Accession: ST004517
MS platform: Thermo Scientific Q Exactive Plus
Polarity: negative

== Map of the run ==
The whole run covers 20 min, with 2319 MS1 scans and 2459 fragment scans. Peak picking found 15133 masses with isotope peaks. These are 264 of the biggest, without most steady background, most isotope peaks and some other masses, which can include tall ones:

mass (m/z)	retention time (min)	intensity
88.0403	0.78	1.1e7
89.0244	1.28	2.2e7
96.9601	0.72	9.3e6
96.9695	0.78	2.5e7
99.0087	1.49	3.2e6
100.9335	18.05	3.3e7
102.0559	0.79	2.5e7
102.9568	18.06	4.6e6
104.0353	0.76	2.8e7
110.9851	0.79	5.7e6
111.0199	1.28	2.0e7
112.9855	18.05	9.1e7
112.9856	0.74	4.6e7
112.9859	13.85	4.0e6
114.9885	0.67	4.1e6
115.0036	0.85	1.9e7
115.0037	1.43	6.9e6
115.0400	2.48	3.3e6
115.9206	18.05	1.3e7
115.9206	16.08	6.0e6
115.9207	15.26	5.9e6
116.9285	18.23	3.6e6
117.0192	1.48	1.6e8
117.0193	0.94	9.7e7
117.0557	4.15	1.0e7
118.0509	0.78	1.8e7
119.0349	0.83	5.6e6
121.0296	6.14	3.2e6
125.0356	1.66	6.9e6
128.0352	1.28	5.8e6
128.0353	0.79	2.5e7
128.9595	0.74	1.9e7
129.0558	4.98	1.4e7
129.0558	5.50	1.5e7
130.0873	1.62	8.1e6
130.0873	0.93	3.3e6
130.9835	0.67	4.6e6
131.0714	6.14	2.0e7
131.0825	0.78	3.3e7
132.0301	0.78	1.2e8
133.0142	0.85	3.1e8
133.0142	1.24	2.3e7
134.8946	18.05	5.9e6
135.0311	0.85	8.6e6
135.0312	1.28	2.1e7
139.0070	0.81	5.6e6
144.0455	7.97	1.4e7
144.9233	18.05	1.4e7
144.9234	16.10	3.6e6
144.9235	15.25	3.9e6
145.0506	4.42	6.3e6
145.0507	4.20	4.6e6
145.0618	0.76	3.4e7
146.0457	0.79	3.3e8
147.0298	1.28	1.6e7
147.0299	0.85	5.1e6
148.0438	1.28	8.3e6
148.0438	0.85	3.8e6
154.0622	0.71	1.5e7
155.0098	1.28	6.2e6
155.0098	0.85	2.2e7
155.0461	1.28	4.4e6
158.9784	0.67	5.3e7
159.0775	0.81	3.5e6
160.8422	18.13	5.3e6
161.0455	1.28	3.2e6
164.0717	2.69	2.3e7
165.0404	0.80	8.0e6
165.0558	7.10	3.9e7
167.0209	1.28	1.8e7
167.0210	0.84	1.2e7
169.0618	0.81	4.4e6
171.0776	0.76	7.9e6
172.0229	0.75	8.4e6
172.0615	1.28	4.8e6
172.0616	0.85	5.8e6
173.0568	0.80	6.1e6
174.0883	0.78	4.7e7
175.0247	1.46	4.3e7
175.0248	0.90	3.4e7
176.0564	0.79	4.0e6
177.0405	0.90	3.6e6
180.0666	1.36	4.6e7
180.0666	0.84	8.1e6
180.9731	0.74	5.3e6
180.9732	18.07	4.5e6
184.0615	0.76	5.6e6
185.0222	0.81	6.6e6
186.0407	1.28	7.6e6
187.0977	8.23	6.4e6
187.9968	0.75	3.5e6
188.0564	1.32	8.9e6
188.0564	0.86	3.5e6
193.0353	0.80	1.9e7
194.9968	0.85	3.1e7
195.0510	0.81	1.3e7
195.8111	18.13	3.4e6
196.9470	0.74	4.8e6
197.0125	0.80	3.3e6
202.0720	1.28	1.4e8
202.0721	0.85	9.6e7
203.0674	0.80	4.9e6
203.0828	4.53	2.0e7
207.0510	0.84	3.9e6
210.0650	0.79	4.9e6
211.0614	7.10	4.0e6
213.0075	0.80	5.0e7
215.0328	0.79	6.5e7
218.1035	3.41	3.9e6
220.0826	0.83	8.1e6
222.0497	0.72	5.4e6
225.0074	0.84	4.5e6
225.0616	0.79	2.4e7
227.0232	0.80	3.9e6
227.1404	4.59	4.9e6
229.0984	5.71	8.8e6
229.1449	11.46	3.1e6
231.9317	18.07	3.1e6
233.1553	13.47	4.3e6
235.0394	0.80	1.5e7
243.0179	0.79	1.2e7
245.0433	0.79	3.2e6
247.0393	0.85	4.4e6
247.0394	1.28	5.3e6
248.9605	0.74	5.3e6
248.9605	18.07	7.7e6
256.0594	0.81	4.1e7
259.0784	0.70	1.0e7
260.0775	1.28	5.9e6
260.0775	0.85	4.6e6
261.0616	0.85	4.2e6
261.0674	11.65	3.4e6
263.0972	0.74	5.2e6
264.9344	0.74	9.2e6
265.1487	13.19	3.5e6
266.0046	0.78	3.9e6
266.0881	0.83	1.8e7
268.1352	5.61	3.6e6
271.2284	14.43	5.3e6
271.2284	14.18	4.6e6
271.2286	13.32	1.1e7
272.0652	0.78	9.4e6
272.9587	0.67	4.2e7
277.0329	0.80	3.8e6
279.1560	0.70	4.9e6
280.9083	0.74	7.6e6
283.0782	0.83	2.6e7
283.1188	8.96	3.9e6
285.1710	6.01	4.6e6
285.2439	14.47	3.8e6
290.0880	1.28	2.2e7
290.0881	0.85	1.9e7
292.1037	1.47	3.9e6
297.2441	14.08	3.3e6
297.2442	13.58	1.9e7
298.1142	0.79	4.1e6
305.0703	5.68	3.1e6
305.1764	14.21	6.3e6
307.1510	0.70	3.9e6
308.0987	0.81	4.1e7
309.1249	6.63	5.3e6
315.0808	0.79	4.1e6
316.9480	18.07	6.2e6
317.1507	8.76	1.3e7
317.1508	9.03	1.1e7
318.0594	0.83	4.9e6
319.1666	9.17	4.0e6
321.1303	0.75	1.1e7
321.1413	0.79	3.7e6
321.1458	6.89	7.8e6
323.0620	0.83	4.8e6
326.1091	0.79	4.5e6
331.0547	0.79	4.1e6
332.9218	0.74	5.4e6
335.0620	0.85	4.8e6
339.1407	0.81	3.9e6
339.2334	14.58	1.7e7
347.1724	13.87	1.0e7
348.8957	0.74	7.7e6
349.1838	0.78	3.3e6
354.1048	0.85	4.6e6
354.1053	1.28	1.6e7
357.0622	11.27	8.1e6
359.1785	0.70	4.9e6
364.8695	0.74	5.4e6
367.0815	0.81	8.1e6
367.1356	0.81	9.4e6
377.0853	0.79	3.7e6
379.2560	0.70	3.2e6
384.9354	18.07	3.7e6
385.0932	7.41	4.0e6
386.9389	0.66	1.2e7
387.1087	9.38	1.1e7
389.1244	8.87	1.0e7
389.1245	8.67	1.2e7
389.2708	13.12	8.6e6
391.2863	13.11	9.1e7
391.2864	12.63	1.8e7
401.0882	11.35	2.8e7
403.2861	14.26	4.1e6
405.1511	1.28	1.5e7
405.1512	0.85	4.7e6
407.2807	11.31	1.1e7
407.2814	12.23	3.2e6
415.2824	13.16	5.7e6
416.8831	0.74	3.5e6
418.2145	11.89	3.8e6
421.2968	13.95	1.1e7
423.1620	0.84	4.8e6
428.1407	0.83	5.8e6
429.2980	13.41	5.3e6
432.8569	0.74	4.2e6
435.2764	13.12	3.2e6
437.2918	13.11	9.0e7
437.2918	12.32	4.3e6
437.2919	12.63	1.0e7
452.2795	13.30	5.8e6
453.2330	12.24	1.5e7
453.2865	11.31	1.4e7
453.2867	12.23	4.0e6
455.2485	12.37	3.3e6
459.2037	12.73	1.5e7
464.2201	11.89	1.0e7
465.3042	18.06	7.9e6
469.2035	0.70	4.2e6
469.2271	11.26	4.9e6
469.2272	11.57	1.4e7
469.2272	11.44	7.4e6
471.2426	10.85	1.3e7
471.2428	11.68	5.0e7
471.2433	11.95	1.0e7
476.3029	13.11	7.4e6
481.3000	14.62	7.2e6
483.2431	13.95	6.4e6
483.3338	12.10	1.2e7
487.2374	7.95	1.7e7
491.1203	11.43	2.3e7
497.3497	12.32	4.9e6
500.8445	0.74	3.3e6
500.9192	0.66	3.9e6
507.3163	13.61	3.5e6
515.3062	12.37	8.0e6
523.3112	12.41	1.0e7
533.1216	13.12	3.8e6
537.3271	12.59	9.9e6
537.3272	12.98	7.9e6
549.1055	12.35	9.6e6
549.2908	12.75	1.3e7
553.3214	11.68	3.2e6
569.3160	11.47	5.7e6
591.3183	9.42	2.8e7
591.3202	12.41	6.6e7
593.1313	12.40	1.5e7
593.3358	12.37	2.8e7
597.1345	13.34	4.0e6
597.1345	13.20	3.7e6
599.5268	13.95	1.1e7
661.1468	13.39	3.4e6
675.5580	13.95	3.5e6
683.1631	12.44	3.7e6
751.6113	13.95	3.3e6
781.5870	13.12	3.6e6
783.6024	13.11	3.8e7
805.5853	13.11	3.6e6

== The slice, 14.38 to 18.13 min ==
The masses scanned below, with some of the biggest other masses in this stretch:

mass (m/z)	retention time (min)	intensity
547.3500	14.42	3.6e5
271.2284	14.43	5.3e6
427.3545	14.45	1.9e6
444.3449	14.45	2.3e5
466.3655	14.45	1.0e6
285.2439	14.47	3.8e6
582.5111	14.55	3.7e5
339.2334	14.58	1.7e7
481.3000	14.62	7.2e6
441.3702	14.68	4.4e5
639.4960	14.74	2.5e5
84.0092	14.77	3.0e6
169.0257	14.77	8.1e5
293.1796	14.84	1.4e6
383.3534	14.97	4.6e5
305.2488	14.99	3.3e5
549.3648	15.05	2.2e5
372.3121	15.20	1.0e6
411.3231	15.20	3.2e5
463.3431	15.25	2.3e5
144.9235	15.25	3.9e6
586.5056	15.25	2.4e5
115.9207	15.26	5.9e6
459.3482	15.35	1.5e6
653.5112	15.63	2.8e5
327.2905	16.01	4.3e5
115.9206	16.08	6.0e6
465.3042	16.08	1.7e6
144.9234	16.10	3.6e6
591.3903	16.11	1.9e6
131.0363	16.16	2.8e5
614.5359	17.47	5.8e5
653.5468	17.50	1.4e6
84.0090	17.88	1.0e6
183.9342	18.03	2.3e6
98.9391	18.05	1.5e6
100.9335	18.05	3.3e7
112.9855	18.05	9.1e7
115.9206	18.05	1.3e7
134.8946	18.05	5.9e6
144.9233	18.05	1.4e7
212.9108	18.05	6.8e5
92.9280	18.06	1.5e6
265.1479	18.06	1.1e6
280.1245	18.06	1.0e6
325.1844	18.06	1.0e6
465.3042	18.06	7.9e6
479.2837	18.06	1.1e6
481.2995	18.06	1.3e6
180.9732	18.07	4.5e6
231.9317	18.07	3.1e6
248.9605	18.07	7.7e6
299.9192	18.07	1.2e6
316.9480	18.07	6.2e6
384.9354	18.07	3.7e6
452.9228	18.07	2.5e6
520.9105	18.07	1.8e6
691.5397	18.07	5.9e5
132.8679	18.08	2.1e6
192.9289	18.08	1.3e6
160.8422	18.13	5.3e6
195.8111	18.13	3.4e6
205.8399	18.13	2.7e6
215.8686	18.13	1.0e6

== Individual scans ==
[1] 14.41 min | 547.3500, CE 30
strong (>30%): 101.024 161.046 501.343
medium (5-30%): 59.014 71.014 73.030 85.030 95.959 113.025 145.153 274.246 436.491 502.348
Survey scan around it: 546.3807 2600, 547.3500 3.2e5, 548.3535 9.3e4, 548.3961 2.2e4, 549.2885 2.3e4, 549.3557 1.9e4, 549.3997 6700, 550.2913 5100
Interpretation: The ion is C28H51O10-. Confidence 1.00.
Peak assignments: 501.343 = C27H49O8-; 161.046 = C6H9O5-; 113.025 = C5H5O3-; 101.024 = C4H5O3-; 85.030 = C4H5O2-; 73.030 = C3H5O2-; 71.014 = C3H3O2-; 59.014 = C2H3O2-

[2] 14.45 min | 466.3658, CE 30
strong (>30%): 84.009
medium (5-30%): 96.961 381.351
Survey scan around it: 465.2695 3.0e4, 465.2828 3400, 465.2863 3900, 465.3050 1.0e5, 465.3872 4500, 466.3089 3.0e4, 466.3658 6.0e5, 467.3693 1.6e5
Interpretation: Tentative formulas, best first: C26H48N3O4- 0.23.

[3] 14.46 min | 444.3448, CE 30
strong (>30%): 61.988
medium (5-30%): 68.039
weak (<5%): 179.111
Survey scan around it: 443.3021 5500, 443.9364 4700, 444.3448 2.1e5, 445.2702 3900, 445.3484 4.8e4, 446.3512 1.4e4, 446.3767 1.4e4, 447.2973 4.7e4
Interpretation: Tentative formulas, best first: C23H46N3O5- 0.46.

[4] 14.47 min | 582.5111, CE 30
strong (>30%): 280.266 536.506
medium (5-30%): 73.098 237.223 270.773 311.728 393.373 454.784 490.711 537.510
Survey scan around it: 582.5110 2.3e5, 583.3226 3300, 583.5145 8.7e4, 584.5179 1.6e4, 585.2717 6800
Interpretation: The ion is C35H68NO5-. Confidence 1.00. Class: Sphingolipids.
Peak assignments: 536.506 = C34H66NO3-; 393.373 = C26H49O2-; 280.266 = C18H34NO-; 237.223 = C16H29O-

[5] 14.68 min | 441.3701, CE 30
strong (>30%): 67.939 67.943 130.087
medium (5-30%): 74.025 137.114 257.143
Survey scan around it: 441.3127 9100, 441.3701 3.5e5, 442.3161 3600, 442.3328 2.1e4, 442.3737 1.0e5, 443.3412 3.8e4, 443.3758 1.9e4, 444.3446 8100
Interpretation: Unassigned.

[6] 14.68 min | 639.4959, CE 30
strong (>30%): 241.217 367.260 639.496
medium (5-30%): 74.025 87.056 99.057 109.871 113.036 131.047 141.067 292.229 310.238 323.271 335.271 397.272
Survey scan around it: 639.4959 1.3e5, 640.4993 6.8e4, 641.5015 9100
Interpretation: The ion is C36H67N2O7-. Confidence 1.00. Class: Carboxylic acids and derivatives.
Peak assignments: 639.496 = C36H67N2O7- precursor; 397.272 = C21H37N2O5-; 367.260 = C20H35N2O4-; 335.271 = C20H35N2O2-; 323.271 = C19H35N2O2-; 310.238 = C18H32NO3-; 292.229 = C18H30NO2-; 241.217 = C15H29O2-; 141.067 = C6H9N2O2-; 131.047 = C4H7N2O3-; 113.036 = C4H5N2O2-; 99.057 = C4H7N2O-; 87.056 = C3H7N2O-; 74.025 = C2H4NO2-

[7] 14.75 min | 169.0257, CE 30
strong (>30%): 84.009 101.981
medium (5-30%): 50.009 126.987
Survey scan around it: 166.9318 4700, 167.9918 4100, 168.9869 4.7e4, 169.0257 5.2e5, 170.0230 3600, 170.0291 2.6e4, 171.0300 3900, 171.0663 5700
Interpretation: The ion is C6H5N2O4-. Confidence 0.94.
Peak assignments: 84.009 = C3H2NO2-

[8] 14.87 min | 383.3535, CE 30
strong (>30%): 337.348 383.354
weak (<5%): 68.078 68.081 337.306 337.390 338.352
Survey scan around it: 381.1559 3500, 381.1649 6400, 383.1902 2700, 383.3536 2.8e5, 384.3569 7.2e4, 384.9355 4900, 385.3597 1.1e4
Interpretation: The ion is C24H47O3-. Confidence 0.99. Class: Fatty Acyls.
Peak assignments: 383.354 = C24H47O3- precursor; 337.348 = C23H45O-

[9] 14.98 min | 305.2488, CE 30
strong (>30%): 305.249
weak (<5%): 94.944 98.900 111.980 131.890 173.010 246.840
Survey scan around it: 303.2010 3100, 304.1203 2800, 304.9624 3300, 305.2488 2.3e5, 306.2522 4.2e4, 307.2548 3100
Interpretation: Ion formula probably C20H33O2-.

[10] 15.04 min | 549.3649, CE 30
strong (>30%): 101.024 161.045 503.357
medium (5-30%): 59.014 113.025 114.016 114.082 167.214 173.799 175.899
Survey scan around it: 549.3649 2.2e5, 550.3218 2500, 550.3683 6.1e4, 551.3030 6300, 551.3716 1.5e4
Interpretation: The ion is C28H53O10-. Confidence 0.97.
Peak assignments: 503.357 = C27H51O8-; 161.045 = C6H9O5-; 113.025 = C5H5O3-; 101.024 = C4H5O3-; 59.014 = C2H3O2-

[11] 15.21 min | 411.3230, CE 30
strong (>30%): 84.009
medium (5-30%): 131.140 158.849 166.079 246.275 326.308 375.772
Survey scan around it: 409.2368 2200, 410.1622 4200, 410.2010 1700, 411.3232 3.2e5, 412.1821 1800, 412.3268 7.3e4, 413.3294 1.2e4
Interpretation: Tentative formulas, best first: C23H43N2O4- 0.35.

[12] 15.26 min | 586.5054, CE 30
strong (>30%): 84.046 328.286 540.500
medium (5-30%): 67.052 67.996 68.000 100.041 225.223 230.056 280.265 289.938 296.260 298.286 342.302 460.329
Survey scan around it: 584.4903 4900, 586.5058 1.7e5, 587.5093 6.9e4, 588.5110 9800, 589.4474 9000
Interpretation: The ion is C34H68NO6-. Confidence 1.00. Class: Sphingolipids.
Peak assignments: 540.500 = C33H66NO4-; 342.302 = C20H40NO3-; 328.286 = C19H38NO3-; 296.260 = C18H34NO2-; 280.265 = C18H34NO-; 225.223 = C15H29O-; 100.041 = C4H6NO2-; 84.046 = C4H6NO-

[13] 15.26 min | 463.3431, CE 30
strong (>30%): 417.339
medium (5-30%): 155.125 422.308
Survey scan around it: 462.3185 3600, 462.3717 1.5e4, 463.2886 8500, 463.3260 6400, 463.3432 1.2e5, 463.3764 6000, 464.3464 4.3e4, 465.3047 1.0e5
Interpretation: The ion is C28H47O5-. Confidence 1.00. Class: Steroids and steroid derivatives.
Peak assignments: 417.339 = C27H45O3-

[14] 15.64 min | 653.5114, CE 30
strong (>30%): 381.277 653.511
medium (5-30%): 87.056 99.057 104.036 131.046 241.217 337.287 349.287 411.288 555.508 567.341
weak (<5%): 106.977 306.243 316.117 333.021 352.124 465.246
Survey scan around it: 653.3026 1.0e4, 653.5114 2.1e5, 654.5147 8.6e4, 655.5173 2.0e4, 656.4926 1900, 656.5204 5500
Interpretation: The ion is C37H69N2O7-. Confidence 1.00. Class: Carboxylic acids and derivatives.
Peak assignments: 653.511 = C37H69N2O7- precursor; 555.508 = C33H67N2O4-; 381.277 = C21H37N2O4-; 349.287 = C21H37N2O2-; 306.243 = C19H32NO2-; 241.217 = C15H29O2-; 131.046 = C4H7N2O3-; 104.036 = C3H6NO3-; 99.057 = C4H7N2O-; 87.056 = C3H7N2O-

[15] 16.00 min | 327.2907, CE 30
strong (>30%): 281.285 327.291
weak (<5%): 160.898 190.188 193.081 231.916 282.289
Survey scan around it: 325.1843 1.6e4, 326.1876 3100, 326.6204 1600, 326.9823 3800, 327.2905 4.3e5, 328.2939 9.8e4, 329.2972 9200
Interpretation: The ion is C20H39O3-. Confidence 0.99. Class: Fatty Acyls.
Peak assignments: 327.291 = C20H39O3- precursor; 281.285 = C19H37O-

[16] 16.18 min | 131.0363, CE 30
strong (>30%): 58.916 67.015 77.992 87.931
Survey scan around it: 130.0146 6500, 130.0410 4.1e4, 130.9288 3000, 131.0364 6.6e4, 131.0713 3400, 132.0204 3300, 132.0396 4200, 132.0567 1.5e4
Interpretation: Ion formula probably C6H3N4-. Some main peaks are unassigned, so the spectrum may be mixed.

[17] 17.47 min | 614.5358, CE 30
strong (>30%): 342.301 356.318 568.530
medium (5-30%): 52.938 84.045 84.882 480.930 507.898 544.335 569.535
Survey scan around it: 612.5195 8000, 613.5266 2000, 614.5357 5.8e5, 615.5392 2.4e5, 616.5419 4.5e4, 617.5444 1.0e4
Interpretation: The ion is C36H72NO6-. Confidence 1.00. Class: Sphingolipids.
Peak assignments: 568.530 = C35H70NO4-; 356.318 = C21H42NO3-; 342.301 = C20H40NO3-; 84.045 = C4H6NO-

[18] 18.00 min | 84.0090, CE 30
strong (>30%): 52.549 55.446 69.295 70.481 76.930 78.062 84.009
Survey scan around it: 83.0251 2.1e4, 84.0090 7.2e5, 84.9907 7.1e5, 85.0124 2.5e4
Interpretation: Ion formula probably C3H2NO2-. Possibly formed in the source. Some main peaks are unassigned, so the spectrum may be mixed.

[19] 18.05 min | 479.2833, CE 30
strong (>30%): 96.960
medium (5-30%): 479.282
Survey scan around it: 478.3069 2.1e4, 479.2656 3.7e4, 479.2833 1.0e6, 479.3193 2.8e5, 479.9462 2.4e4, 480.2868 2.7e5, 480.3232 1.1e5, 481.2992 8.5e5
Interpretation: C27H43O5S-; most likely C27H44O5S as [M-H]-. No structure assigned. Confidence 0.79. Class: Steroids and steroid derivatives.
Candidates for C27H44O5S [M-H]-, with the chance of each: CC(C)CCCC(C)C1CCC2C3C(=O)C=C4CC(OS(=O)(=O)O)CCC4(C)C3CCC12C 0.14; CC(CCCC(C)C1CCC2C3=CCC4CC(=O)CCC4(C)C3CCC21C)COS(=O)(=O)O 0.06; C=C1CCC(O)CC1=CC=C1CCCC2(C)C1CCC2C(C)CCCC(C)(C)OS(=O)(=O)O 0.06; something else 0.74
Peak assignments: 479.282 = C27H43O5S- precursor; 96.960 = HO4S-

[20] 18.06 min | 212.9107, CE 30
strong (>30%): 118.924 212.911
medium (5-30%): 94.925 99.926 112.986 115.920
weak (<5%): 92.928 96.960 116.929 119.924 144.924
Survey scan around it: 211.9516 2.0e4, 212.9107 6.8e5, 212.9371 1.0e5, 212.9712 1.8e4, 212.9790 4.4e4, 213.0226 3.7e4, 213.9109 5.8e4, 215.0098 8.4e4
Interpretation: Likely inorganic or metal-containing ion. Confidence 0.80.

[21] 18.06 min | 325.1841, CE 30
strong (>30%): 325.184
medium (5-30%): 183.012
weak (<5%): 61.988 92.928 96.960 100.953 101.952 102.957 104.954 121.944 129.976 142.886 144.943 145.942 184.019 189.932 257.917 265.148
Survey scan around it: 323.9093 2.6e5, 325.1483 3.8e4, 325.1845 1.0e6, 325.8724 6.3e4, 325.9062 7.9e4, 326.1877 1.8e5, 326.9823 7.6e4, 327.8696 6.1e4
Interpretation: The ion is C18H29O3S-. This scan alone may not settle the call.

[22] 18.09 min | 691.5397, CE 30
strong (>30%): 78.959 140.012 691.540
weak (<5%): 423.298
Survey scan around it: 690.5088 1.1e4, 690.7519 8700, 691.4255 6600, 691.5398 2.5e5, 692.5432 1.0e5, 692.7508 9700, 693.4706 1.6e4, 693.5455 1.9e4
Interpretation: C37H76N2O7P-; most likely C37H77N2O7P as [M-H]-. No structure assigned. Confidence 0.94. Class: Organic phosphoric acids and derivatives.
Peak assignments: 691.540 = C37H76N2O7P- precursor; 140.012 = C2H7NO4P-; 78.959 = O3P-

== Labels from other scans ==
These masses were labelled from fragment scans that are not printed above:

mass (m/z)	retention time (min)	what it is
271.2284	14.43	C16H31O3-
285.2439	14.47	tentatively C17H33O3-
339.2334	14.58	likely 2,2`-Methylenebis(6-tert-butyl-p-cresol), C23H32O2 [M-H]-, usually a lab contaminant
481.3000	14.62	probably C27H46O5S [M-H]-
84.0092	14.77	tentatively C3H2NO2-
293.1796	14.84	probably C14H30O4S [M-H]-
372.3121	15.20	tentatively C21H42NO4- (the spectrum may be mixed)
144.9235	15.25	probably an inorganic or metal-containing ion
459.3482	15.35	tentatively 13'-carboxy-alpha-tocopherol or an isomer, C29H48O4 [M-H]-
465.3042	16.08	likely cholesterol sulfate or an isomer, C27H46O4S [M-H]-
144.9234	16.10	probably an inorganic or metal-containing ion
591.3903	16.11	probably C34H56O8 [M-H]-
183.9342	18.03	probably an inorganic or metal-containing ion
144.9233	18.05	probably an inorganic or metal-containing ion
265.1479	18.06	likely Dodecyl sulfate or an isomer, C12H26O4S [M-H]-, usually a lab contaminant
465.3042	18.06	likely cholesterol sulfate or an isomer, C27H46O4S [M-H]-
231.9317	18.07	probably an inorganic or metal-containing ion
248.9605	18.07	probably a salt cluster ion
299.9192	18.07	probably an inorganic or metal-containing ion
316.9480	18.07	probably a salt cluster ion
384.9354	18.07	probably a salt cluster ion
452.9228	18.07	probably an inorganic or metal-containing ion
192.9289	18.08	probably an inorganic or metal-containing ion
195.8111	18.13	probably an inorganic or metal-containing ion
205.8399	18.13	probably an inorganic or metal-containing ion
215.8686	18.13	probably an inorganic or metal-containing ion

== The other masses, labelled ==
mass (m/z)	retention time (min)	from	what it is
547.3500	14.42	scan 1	C28H51O10-
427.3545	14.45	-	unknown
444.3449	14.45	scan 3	unknown
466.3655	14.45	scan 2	unknown
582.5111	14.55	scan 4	C35H68NO5-
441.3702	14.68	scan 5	unknown
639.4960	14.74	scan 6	C36H67N2O7-
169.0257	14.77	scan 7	C6H5N2O4-
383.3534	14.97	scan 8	C24H47O3-
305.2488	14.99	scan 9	tentatively C20H33O2-
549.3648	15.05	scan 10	C28H53O10-
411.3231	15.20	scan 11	unknown
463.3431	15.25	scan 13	C28H47O5-
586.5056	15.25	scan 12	C34H68NO6-
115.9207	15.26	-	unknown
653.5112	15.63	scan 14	C37H69N2O7-
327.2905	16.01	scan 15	C20H39O3-
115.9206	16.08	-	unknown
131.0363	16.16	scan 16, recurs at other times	tentatively C6H3N4- (the spectrum may be mixed) (perhaps background, or a peak's tail)
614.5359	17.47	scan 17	C36H72NO6-
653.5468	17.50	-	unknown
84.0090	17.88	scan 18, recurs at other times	tentatively C3H2NO2- (the spectrum may be mixed) (perhaps background, or a peak's tail)
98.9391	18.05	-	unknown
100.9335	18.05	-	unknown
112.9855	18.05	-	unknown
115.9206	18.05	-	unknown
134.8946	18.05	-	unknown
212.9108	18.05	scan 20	probably an inorganic or metal-containing ion
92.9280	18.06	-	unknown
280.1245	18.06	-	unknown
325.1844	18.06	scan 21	probably C18H29O3S-
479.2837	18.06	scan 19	probably C27H44O5S [M-H]-
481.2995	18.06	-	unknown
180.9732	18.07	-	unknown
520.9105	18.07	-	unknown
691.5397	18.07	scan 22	probably C37H77N2O7P [M-H]-
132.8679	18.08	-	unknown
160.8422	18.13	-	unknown